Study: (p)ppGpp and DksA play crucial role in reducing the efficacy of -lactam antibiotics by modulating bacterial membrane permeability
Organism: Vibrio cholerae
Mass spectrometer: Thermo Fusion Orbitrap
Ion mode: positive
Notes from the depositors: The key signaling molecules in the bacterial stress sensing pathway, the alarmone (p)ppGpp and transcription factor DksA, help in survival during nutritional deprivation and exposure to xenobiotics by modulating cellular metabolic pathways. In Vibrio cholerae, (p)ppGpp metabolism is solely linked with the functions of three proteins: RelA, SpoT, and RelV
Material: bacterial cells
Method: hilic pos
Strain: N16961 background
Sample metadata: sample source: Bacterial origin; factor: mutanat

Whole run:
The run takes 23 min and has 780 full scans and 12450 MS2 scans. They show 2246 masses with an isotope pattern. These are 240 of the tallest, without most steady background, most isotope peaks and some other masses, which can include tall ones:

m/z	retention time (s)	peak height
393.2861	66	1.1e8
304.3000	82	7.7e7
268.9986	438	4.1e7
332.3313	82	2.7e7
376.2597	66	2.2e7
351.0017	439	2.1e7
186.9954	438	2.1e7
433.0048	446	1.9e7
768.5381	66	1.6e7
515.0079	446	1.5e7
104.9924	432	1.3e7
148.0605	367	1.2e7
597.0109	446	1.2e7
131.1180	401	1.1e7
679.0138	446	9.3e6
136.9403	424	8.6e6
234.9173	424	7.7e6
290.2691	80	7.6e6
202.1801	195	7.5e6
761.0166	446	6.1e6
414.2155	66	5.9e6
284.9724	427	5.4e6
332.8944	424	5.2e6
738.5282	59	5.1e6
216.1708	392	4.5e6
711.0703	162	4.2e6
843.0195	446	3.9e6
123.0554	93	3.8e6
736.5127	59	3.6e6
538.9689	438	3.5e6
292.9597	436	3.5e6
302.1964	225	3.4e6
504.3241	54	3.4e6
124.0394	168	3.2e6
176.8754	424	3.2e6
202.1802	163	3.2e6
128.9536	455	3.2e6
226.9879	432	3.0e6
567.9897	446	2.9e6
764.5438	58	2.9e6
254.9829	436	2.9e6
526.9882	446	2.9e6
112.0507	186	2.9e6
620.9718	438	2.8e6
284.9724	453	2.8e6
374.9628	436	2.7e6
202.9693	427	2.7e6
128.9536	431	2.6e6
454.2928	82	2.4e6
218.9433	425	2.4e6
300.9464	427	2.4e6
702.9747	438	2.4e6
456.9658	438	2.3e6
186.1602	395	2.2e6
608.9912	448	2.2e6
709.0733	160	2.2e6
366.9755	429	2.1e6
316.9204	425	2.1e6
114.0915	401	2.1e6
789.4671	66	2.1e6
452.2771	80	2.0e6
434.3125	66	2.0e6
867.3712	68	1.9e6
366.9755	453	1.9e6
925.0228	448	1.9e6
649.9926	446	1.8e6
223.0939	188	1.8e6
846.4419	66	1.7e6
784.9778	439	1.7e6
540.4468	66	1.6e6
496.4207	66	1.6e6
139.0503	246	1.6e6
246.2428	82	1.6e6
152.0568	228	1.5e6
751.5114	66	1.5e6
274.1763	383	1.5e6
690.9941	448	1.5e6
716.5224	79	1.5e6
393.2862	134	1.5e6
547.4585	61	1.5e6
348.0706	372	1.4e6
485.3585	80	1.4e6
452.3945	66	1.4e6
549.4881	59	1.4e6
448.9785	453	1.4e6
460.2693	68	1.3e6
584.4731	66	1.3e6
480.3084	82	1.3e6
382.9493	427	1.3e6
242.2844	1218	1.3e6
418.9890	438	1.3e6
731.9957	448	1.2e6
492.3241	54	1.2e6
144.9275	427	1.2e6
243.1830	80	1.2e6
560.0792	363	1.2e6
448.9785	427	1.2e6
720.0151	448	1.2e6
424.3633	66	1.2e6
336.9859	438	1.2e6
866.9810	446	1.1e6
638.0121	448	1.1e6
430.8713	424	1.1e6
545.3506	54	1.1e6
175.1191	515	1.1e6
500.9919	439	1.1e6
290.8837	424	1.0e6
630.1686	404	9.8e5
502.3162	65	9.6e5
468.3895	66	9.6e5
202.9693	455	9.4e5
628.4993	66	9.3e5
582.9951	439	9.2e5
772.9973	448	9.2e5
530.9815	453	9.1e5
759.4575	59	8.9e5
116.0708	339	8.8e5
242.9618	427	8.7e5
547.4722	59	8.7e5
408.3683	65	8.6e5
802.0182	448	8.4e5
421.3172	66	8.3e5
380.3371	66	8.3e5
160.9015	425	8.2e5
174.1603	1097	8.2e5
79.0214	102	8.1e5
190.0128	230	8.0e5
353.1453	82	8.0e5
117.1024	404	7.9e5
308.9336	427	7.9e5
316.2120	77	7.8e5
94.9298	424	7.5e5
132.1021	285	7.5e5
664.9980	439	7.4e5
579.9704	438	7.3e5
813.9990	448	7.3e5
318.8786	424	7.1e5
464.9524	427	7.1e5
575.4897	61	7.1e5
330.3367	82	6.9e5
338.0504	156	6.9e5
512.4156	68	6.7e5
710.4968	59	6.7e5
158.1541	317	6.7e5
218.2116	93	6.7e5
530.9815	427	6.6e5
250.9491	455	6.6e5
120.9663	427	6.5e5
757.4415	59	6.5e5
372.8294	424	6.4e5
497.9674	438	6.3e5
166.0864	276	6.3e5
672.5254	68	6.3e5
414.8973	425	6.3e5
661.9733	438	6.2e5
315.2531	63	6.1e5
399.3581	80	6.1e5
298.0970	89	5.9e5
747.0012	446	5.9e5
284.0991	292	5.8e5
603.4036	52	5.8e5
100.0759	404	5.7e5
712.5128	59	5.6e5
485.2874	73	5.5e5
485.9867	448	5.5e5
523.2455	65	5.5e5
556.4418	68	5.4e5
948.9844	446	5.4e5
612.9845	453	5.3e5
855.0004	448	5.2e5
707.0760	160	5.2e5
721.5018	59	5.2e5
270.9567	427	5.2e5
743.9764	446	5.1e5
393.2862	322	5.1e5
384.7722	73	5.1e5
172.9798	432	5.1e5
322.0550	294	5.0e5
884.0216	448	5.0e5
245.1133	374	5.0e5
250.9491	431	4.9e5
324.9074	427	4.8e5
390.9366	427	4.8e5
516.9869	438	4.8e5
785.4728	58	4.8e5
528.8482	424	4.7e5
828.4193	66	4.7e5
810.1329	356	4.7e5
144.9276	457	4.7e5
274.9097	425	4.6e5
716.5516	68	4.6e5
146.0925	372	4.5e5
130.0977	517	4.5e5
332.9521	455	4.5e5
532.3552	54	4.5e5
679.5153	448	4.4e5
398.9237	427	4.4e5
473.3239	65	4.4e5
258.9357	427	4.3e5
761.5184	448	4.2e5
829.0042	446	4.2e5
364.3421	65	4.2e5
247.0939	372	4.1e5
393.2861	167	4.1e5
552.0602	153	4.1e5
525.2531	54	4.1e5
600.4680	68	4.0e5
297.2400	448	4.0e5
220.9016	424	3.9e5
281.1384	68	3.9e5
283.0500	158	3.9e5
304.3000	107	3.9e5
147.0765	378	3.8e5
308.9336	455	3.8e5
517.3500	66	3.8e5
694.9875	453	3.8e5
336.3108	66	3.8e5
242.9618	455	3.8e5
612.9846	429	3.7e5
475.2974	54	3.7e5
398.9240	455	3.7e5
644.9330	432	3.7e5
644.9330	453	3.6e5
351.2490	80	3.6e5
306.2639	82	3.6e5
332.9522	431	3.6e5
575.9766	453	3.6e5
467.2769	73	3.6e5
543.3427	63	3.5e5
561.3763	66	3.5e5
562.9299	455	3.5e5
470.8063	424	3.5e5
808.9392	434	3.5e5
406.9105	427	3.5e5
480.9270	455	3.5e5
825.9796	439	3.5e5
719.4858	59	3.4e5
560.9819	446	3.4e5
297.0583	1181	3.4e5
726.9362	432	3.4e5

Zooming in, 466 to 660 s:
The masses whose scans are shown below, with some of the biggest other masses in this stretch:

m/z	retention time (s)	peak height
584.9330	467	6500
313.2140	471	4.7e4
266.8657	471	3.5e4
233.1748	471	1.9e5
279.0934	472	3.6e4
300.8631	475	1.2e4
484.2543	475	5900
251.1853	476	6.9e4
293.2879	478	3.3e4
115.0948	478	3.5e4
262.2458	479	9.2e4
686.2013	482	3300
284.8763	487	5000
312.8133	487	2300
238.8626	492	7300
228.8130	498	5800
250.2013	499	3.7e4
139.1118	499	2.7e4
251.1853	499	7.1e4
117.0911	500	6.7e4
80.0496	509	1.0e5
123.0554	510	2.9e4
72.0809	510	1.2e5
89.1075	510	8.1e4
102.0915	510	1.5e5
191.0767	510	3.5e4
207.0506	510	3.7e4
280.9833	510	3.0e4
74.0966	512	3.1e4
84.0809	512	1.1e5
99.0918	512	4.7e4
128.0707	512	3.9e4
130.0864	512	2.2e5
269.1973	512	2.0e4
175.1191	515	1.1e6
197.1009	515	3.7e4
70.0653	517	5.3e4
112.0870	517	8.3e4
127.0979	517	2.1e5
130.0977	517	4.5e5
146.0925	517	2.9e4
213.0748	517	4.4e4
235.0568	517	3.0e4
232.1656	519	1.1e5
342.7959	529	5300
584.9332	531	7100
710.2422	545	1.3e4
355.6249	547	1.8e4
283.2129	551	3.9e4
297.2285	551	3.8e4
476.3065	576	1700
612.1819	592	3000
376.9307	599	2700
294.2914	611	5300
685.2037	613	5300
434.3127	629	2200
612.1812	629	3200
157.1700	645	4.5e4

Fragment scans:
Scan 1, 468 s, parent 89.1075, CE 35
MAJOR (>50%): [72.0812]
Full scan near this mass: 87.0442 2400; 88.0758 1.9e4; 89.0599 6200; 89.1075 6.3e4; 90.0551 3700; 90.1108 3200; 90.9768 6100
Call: Likely formula C4H12N2 ([M+H]+, ion C4H13N2+).
Peaks:
  m/z 72.0812 C4H10N+ (NH3 lost)
Chance of each structure for C4H12N2 [M+H]+:
  Putrescine, NCCCCN: 0.08
  1,1-Dimethylethylenediamine, CN(C)CCN: 0.05
  N'-methylpropane-1,3-diamine, CNCCCN: 0.05
  N-Ethylethylenediamine, CCNCCN: 0.04
  something else: 0.78

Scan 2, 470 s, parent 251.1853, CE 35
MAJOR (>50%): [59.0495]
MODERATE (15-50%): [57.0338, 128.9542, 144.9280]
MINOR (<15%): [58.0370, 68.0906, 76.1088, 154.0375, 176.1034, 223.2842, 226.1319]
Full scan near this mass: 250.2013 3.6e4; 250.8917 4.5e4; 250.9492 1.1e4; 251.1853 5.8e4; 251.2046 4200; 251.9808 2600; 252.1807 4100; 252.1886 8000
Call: Likely formula C12H26O5 ([M+H]+, ion C12H27O5+). A better scan would help confirm this. The spectrum may be mixed.
Peaks:
  m/z 57.0338 C3H5O+
  m/z 59.0495 C3H7O+
Chance of each structure for C12H26O5 [M+H]+:
  Tetrapropylene glycol, CC(O)COC(C)COC(C)COC(C)CO: 0.47
  CC(O)COC(C)COCC(C)OCC(C)O: 0.05
  1-[2-[2-(2-hydroxypropoxy)propoxy]propoxy]propan-2-ol, CC(O)COCC(C)OCC(C)OCC(C)O: 0.04
  CC(O)COCC(C)OC(C)COCC(C)O: 0.04
  3-[3-[3-(3-hydroxypropoxy)propoxy]propoxy]propan-1-ol, OCCCOCCCOCCCOCCCO: 0.04
  something else: 0.36

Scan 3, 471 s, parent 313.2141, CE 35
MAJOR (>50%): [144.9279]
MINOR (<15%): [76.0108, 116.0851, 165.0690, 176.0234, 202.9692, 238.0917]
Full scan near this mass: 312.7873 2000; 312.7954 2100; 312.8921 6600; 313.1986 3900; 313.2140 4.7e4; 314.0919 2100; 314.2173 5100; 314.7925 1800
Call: Ion formula C16H34KO3+; adduct and structure open. Another ion of the same compound would help confirm this. Much of the strong signal is not assigned to this ion.

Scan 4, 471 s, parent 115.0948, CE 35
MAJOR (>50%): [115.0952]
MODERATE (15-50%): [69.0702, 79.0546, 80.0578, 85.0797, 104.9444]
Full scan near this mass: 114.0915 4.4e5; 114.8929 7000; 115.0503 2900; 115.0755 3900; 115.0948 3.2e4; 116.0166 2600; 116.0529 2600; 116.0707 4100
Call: Ion formula C6H12NO+; adduct and structure open. What was isolated is the M+1 isotope of that ion.

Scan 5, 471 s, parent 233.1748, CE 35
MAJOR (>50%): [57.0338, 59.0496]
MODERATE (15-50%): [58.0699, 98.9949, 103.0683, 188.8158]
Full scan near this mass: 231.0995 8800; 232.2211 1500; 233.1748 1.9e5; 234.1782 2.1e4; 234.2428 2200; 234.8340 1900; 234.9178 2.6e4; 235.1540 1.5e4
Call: Tentative composition C12H25O4+.
Peaks:
  m/z 57.0338 C3H5O+
  m/z 59.0496 C3H7O+
Chance of each structure for C12H26O5 [M+H-H2O]+:
  Tetrapropylene glycol, CC(O)COC(C)COC(C)COC(C)CO: 0.18
  something else: 0.82

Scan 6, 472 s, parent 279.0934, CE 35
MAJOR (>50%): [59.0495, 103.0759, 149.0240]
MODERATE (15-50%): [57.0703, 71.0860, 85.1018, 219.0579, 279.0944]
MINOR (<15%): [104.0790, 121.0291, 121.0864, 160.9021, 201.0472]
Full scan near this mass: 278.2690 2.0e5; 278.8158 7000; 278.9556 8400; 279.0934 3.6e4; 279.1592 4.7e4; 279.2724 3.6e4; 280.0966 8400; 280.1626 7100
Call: Tentative composition C18H16OP+. Much of the strong signal is not assigned to this ion. The spectrum may be mixed.

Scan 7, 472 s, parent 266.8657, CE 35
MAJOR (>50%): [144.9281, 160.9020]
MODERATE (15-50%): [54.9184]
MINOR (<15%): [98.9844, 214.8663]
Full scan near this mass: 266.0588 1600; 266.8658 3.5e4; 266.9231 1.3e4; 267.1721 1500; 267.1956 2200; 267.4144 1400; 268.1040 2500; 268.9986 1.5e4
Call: Reads as inorganic or metal-containing ion. A better scan would help confirm this.

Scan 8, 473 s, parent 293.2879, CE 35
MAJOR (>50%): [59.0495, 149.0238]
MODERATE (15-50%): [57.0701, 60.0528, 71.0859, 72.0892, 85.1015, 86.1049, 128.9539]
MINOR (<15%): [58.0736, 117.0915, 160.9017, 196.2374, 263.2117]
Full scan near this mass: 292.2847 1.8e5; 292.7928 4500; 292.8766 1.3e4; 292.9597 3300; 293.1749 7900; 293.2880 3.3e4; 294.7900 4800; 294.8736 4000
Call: Likely formula C16H34O3 ([M+NH4]+, ion C16H38NO3+). What was isolated is the M+1 isotope of that ion. The spectrum may be mixed.

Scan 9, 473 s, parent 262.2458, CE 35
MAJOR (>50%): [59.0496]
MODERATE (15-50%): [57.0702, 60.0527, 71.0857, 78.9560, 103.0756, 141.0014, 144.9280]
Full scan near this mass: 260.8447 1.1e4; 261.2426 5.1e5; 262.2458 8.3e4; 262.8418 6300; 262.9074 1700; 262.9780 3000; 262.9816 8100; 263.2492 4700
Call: Likely formula C15H32O3 ([M+H]+, ion C15H33O3+). What was isolated is the M+1 isotope of that ion.

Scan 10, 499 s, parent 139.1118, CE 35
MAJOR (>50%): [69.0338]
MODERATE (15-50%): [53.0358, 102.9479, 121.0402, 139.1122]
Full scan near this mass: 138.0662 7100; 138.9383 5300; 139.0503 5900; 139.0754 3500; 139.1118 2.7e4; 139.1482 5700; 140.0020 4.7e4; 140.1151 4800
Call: Ion formula C9H15O+; adduct and structure open.
Peaks:
  m/z 69.0338 C4H5O+ (C5H10 lost)
  m/z 139.1122 C9H15O+ (precursor)
Chance of each structure for C9H14O [M+H]+:
  Isophorone, CC1=CC(=O)CC(C)(C)C1: 0.37
  2-methyl-5-methylidenehept-1-en-3-one, C=C(CC)CC(=O)C(=C)C: 0.04
  Nona-2,5-dien-4-one, CC=CC(=O)C=CCCC: 0.03
  something else: 0.56

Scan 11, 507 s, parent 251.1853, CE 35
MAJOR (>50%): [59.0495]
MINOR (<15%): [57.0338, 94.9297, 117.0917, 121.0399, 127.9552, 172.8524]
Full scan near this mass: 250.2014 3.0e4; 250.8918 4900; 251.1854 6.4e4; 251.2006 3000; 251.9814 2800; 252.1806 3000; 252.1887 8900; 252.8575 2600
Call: [M+H]+ of C12H26O5; a weak lead is Tetrapropylene glycol, CC(O)COC(C)COC(C)COC(C)CO or something close to it.
Peaks:
  m/z 57.0338 C3H5O+
  m/z 59.0495 C3H7O+
  m/z 117.0917 C6H13O2+
Chance of each structure for C12H26O5 [M+H]+:
  Tetrapropylene glycol, CC(O)COC(C)COC(C)COC(C)CO: 0.32
  CC(O)COCC(C)OC(C)COCC(C)O: 0.07
  1-[2-[2-(2-hydroxypropoxy)propoxy]propoxy]propan-2-ol, CC(O)COCC(C)OCC(C)OCC(C)O: 0.06
  3-[3-[3-(3-hydroxypropoxy)propoxy]propoxy]propan-1-ol, OCCCOCCCOCCCOCCCO: 0.04
  something else: 0.51

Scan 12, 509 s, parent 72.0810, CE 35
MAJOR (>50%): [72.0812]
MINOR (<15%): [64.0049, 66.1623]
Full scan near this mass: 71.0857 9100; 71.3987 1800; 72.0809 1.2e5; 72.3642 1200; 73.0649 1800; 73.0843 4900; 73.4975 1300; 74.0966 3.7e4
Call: This mass peaks at the same time as that of scan 1, and the two masses fit one molecule, C4H12N2, as [M+H]+ there and [M+H-NH3]+ here. That would make the ion C4H10N+.

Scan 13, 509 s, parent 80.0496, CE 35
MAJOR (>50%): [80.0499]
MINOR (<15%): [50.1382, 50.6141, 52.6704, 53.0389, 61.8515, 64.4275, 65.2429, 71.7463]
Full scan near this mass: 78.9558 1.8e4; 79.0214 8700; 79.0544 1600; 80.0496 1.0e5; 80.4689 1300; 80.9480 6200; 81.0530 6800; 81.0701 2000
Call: Ion formula C5H6N+; adduct and structure open. A better scan would help confirm this.

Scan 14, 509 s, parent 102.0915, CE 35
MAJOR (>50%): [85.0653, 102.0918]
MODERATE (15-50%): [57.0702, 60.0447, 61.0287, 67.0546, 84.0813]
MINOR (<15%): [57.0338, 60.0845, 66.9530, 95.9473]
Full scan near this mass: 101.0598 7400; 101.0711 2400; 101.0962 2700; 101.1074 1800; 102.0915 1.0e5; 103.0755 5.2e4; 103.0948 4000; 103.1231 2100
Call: Ion formula C5H12NO+; adduct and structure open.
Peaks:
  m/z 57.0338 C3H5O+ (C2H7N lost)
  m/z 57.0702 C4H9+ (CH3NO lost)
  m/z 60.0447 C2H6NO+ (C3H6 lost)
  m/z 67.0546 C5H7+ (H2O + NH3 lost)
  m/z 84.0813 C5H10N+ (H2O lost)
  m/z 85.0653 C5H9O+ (NH3 lost)
  m/z 102.0918 C5H12NO+ (precursor)

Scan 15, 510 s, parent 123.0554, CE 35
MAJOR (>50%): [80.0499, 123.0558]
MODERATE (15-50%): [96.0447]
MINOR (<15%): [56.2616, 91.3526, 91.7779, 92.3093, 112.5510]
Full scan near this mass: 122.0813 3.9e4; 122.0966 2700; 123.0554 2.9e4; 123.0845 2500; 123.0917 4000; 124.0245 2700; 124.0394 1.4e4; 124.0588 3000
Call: [M+H]+ of C6H6N2O; a weak lead is Nicotinamide, NC(=O)c1cccnc1 or something close to it. Class: Pyridines and derivatives.
Peaks:
  m/z 80.0499 C5H6N+ (HNCO lost)
  m/z 96.0447 C5H6NO+ (HCN lost)
  m/z 123.0558 C6H7N2O+ (precursor)
Chance of each structure for C6H6N2O [M+H]+:
  Nicotinamide, NC(=O)c1cccnc1: 0.44
  Isonicotinamide, NC(=O)c1ccncc1: 0.08
  something else: 0.48

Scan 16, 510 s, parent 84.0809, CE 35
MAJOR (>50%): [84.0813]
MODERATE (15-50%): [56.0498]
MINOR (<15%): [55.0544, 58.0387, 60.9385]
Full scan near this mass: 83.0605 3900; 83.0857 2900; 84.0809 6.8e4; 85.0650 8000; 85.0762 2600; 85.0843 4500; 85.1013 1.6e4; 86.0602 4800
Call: Elutes with scan 14, which has this ion among its fragments, so it may be a piece broken off in the ion source. Without that clue: Likely formula C5H9N ([M+H]+, ion C5H10N+).
Peaks:
  m/z 55.0544 C4H7+ (CH3N lost)
  m/z 56.0498 C3H6N+ (C2H4 lost)
  m/z 84.0813 C5H10N+ (precursor)
Chance of each structure for C5H9N [M+H]+:
  Pentanenitrile, CCCCC#N: 0.24
  2-Methylbutyronitrile, CCC(C)C#N: 0.13
  1,2,3,6-Tetrahydropyridine, C1=CCNCC1: 0.07
  something else: 0.56

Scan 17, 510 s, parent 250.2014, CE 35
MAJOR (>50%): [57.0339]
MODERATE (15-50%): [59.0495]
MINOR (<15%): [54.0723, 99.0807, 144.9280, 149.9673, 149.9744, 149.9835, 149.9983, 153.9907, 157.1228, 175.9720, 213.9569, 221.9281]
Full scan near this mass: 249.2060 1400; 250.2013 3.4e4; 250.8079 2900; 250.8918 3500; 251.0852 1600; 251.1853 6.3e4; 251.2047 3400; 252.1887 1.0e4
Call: Likely formula C12H24O4 ([M+NH4]+, ion C12H28NO4+). A better scan would help confirm this.
Peaks:
  m/z 57.0339 C3H5O+
  m/z 59.0495 C3H7O+
  m/z 99.0807 C6H11O+
  m/z 157.1228 C9H17O2+
Chance of each structure for C12H24O4 [M+NH4]+:
  C=CCOCC(C)OCC(C)OCC(C)O: 0.31
  2-[2-(2-prop-2-enoxypropoxy)propoxy]propan-1-ol, C=CCOC(C)COC(C)COC(C)CO: 0.07
  something else: 0.62

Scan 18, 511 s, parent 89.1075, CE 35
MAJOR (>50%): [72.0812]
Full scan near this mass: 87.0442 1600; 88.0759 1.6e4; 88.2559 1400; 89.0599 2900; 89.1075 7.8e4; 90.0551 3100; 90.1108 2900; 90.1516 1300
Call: Likely formula C4H12N2 ([M+H]+, ion C4H13N2+).
Peaks:
  m/z 72.0812 C4H10N+ (NH3 lost)
Chance of each structure for C4H12N2 [M+H]+:
  Putrescine, NCCCCN: 0.16
  N'-methylpropane-1,3-diamine, CNCCCN: 0.05
  1,1-Dimethylethylenediamine, CN(C)CCN: 0.04
  N-Ethylethylenediamine, CCNCCN: 0.04
  something else: 0.71

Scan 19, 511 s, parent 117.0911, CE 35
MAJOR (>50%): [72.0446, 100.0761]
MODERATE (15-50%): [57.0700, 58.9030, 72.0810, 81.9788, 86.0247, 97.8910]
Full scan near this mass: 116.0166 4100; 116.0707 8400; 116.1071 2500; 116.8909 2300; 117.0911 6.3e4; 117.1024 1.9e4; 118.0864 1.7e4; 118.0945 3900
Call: Tentative composition C6H13O2+. May be an in-source fragment. Much of the strong signal is not assigned to this ion.

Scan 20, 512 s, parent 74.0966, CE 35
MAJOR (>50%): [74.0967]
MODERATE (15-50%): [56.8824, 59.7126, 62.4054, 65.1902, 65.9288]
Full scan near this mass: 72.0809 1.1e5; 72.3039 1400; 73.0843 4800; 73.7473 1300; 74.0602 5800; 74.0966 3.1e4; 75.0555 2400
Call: Ion formula C4H12N+; adduct and structure open. A better scan would help confirm this. Much of the strong signal is not assigned to this ion.

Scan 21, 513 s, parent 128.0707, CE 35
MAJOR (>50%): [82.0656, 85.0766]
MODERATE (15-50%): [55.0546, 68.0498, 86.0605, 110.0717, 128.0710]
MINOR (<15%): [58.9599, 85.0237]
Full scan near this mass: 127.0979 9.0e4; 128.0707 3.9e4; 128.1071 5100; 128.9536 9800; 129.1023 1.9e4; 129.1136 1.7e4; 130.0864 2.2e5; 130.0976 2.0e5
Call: Likely formula C6H9NO2 ([M+H]+, ion C6H10NO2+).
Peaks:
  m/z 55.0546 C4H7+ (C2H3NO2 lost)
  m/z 68.0498 C4H6N+ (C2H4O2 lost)
  m/z 82.0656 C5H8N+ (CH2O2 lost)
  m/z 86.0605 C4H8NO+ (C2H2O lost)
  m/z 128.0710 C6H10NO2+ (precursor)
Chance of each structure for C6H9NO2 [M+H]+:
  2,3,4,5-tetrahydropyridine-2-carboxylic acid, O=C(O)C1CCCC=N1: 0.37
  4-Methylene-proline, C=C1CNC(C(=O)O)C1: 0.11
  something else: 0.52

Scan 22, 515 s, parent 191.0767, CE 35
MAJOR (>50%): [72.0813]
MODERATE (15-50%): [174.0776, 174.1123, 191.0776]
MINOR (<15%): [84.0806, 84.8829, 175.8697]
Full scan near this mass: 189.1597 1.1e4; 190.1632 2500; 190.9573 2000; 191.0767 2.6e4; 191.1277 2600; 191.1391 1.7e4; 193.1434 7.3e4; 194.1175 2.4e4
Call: No formula scored well. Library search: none.

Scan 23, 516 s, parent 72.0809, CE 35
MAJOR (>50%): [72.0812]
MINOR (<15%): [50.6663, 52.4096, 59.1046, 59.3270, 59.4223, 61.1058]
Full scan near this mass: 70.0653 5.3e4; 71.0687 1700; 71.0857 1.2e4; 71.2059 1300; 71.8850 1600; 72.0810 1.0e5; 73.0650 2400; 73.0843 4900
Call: This mass peaks at the same time as that of scan 1, and the two masses fit one molecule, C4H12N2, as [M+H]+ there and [M+H-NH3]+ here. That would make the ion C4H10N+.

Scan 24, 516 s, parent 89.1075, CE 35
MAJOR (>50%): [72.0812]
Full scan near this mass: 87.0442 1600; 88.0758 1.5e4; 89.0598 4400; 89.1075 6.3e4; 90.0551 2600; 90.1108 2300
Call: Likely formula C4H12N2 ([M+H]+, ion C4H13N2+). Class: Organonitrogen compounds. A better scan would help confirm this.
Peaks:
  m/z 72.0812 C4H10N+ (NH3 lost)
Chance of each structure for C4H12N2 [M+H]+:
  Putrescine, NCCCCN: 0.33
  1,1-Dimethylethylenediamine, CN(C)CCN: 0.05
  N-Ethylethylenediamine, CCNCCN: 0.04
  2-N'-methylpropane-2,2-diamine, CNC(C)(C)N (in silico): 0.03
  something else: 0.55

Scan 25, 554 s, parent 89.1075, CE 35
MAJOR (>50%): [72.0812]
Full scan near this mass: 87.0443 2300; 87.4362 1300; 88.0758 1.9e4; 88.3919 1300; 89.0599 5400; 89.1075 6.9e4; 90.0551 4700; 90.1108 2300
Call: Likely formula C4H12N2 ([M+H]+, ion C4H13N2+). A better scan would help confirm this.
Peaks:
  m/z 72.0812 C4H10N+ (NH3 lost)

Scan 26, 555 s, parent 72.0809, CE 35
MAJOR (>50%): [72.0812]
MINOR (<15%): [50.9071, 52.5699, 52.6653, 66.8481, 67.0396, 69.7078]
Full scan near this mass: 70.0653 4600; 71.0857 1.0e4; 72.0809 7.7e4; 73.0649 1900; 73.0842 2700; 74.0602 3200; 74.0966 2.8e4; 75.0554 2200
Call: This mass peaks at the same time as that of scan 1, and together they fit one molecule, C4H12N2, as [M+H]+ there and [M+H-NH3]+ here. The ion is then C4H10N+.

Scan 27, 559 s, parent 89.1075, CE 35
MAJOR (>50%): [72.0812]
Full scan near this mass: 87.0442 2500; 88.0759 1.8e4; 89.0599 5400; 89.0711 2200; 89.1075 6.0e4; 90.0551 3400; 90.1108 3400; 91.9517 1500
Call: Likely formula C4H12N2 ([M+H]+, ion C4H13N2+).
Peaks:
  m/z 72.0812 C4H10N+ (NH3 lost)
Chance of each structure for C4H12N2 [M+H]+:
  Putrescine, NCCCCN: 0.37
  1,1-Dimethylethylenediamine, CN(C)CCN: 0.06
  N-Ethylethylenediamine, CCNCCN: 0.05
  something else: 0.52

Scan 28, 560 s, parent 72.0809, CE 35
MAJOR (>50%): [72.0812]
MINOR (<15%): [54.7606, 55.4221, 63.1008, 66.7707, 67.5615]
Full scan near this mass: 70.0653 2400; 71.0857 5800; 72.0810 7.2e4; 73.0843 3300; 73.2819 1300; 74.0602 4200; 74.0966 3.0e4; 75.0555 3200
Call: This mass peaks at the same time as that of scan 1, and the two masses fit one molecule, C4H12N2, as [M+H]+ there and [M+H-NH3]+ here. So this ion is probably C4H10N+.

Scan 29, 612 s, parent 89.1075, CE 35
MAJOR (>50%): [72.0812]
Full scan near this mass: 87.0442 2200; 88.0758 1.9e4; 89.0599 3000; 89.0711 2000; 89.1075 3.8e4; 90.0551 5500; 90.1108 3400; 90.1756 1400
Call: Likely formula C4H12N2 ([M+H]+, ion C4H13N2+). Class: Organonitrogen compounds.
Peaks:
  m/z 72.0812 C4H10N+ (NH3 lost)
Chance of each structure for C4H12N2 [M+H]+:
  Putrescine, NCCCCN: 0.16
  1,1-Dimethylethylenediamine, CN(C)CCN: 0.05
  N-Ethylethylenediamine, CCNCCN: 0.05
  3-aminopropyl(methanidyl)azanium, [CH2-][NH2+]CCCN: 0.04
  something else: 0.70

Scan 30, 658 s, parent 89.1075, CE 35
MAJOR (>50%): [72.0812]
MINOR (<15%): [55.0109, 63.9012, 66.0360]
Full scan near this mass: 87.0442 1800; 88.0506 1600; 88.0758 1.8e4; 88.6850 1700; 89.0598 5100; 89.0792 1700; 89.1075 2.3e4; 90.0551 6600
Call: Likely formula C4H12N2 ([M+H]+, ion C4H13N2+).
Peaks:
  m/z 72.0812 C4H10N+ (NH3 lost)
Chance of each structure for C4H12N2 [M+H]+:
  Putrescine, NCCCCN: 0.37
  1,1-Dimethylethylenediamine, CN(C)CCN: 0.06
  N-Ethylethylenediamine, CCNCCN: 0.05
  something else: 0.52

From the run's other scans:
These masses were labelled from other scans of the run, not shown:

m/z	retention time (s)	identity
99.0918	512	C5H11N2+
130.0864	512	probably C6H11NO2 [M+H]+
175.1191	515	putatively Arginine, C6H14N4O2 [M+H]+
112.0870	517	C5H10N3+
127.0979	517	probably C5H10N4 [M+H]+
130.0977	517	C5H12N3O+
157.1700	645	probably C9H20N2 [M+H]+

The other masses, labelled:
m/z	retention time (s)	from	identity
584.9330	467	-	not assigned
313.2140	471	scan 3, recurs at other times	probably C16H34KO3+ (the spectrum may be mixed) (perhaps background, or a peak's tail)
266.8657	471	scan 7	probably an inorganic or metal-containing ion
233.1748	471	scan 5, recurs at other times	tentatively C12H25O4+ (perhaps background, or a peak's tail)
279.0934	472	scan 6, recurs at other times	tentatively C18H16OP+ (the spectrum may be mixed) (perhaps background, or a peak's tail)
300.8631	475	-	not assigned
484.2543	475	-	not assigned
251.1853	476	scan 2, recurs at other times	probably C12H26O5 [M+H]+ (the spectrum may be mixed) (perhaps background, or a peak's tail)
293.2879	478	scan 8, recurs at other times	perhaps an isotope peak of C16H38NO3+ (perhaps background, or a peak's tail)
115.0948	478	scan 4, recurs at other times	perhaps an isotope peak of C6H12NO+ (perhaps background, or a peak's tail)
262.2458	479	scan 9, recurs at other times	perhaps an isotope peak of C15H33O3+ (perhaps background, or a peak's tail)
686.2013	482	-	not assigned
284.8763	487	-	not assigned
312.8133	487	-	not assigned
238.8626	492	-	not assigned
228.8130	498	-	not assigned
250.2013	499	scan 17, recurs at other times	probably C12H24O4 [M+NH4]+ (perhaps background, or a peak's tail)
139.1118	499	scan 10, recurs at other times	C9H15O+ (perhaps background, or a peak's tail)
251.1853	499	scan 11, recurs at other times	tentatively Tetrapropylene glycol or an isomer, C12H26O5 [M+H]+, usually a lab contaminant (perhaps background, or a peak's tail)
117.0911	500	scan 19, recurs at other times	tentatively C6H13O2+ (the spectrum may be mixed) (perhaps background, or a peak's tail)
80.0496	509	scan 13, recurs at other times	probably C5H6N+ (perhaps background, or a peak's tail)
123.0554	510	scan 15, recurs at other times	tentatively Nicotinamide or an isomer, C6H6N2O [M+H]+ (perhaps background, or a peak's tail)
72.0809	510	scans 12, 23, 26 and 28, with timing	probably [M+H-NH3]+ of the molecule that gives 89.1075 (C4H12N2)
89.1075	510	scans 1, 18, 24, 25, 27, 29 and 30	probably C4H12N2 [M+H]+
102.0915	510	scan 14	C5H12NO+
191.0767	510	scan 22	not assigned
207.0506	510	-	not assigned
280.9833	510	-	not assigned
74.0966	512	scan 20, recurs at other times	probably C4H12N+ (the spectrum may be mixed) (perhaps background, or a peak's tail)
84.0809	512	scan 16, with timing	C5H10N+, probably an in-source fragment of the molecule that gives 102.0915 (C5H12NO+)
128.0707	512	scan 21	probably C6H9NO2 [M+H]+
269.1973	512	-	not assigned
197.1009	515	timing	probably [M+Na]+ of the molecule that gives 175.1191 (putatively Arginine)
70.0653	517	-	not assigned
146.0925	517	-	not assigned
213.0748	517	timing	probably [M+K]+ of the molecule that gives 175.1191 (putatively Arginine)
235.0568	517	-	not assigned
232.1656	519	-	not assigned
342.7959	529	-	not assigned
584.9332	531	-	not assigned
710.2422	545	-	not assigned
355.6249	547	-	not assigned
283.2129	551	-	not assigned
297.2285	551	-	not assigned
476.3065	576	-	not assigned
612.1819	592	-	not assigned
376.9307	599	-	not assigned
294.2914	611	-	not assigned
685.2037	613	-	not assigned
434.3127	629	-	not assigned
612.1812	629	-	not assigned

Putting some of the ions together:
- At 510 s, 2 masses probably come from one molecule, C4H12N2: 89.1075 [M+H]+ and 72.0809 [M+H-NH3]+.
- At 515 s, 3 masses probably come from one molecule, putatively Arginine (C6H14N4O2): 175.1191 [M+H]+, 197.1009 [M+Na]+ and 213.0748 [M+K]+.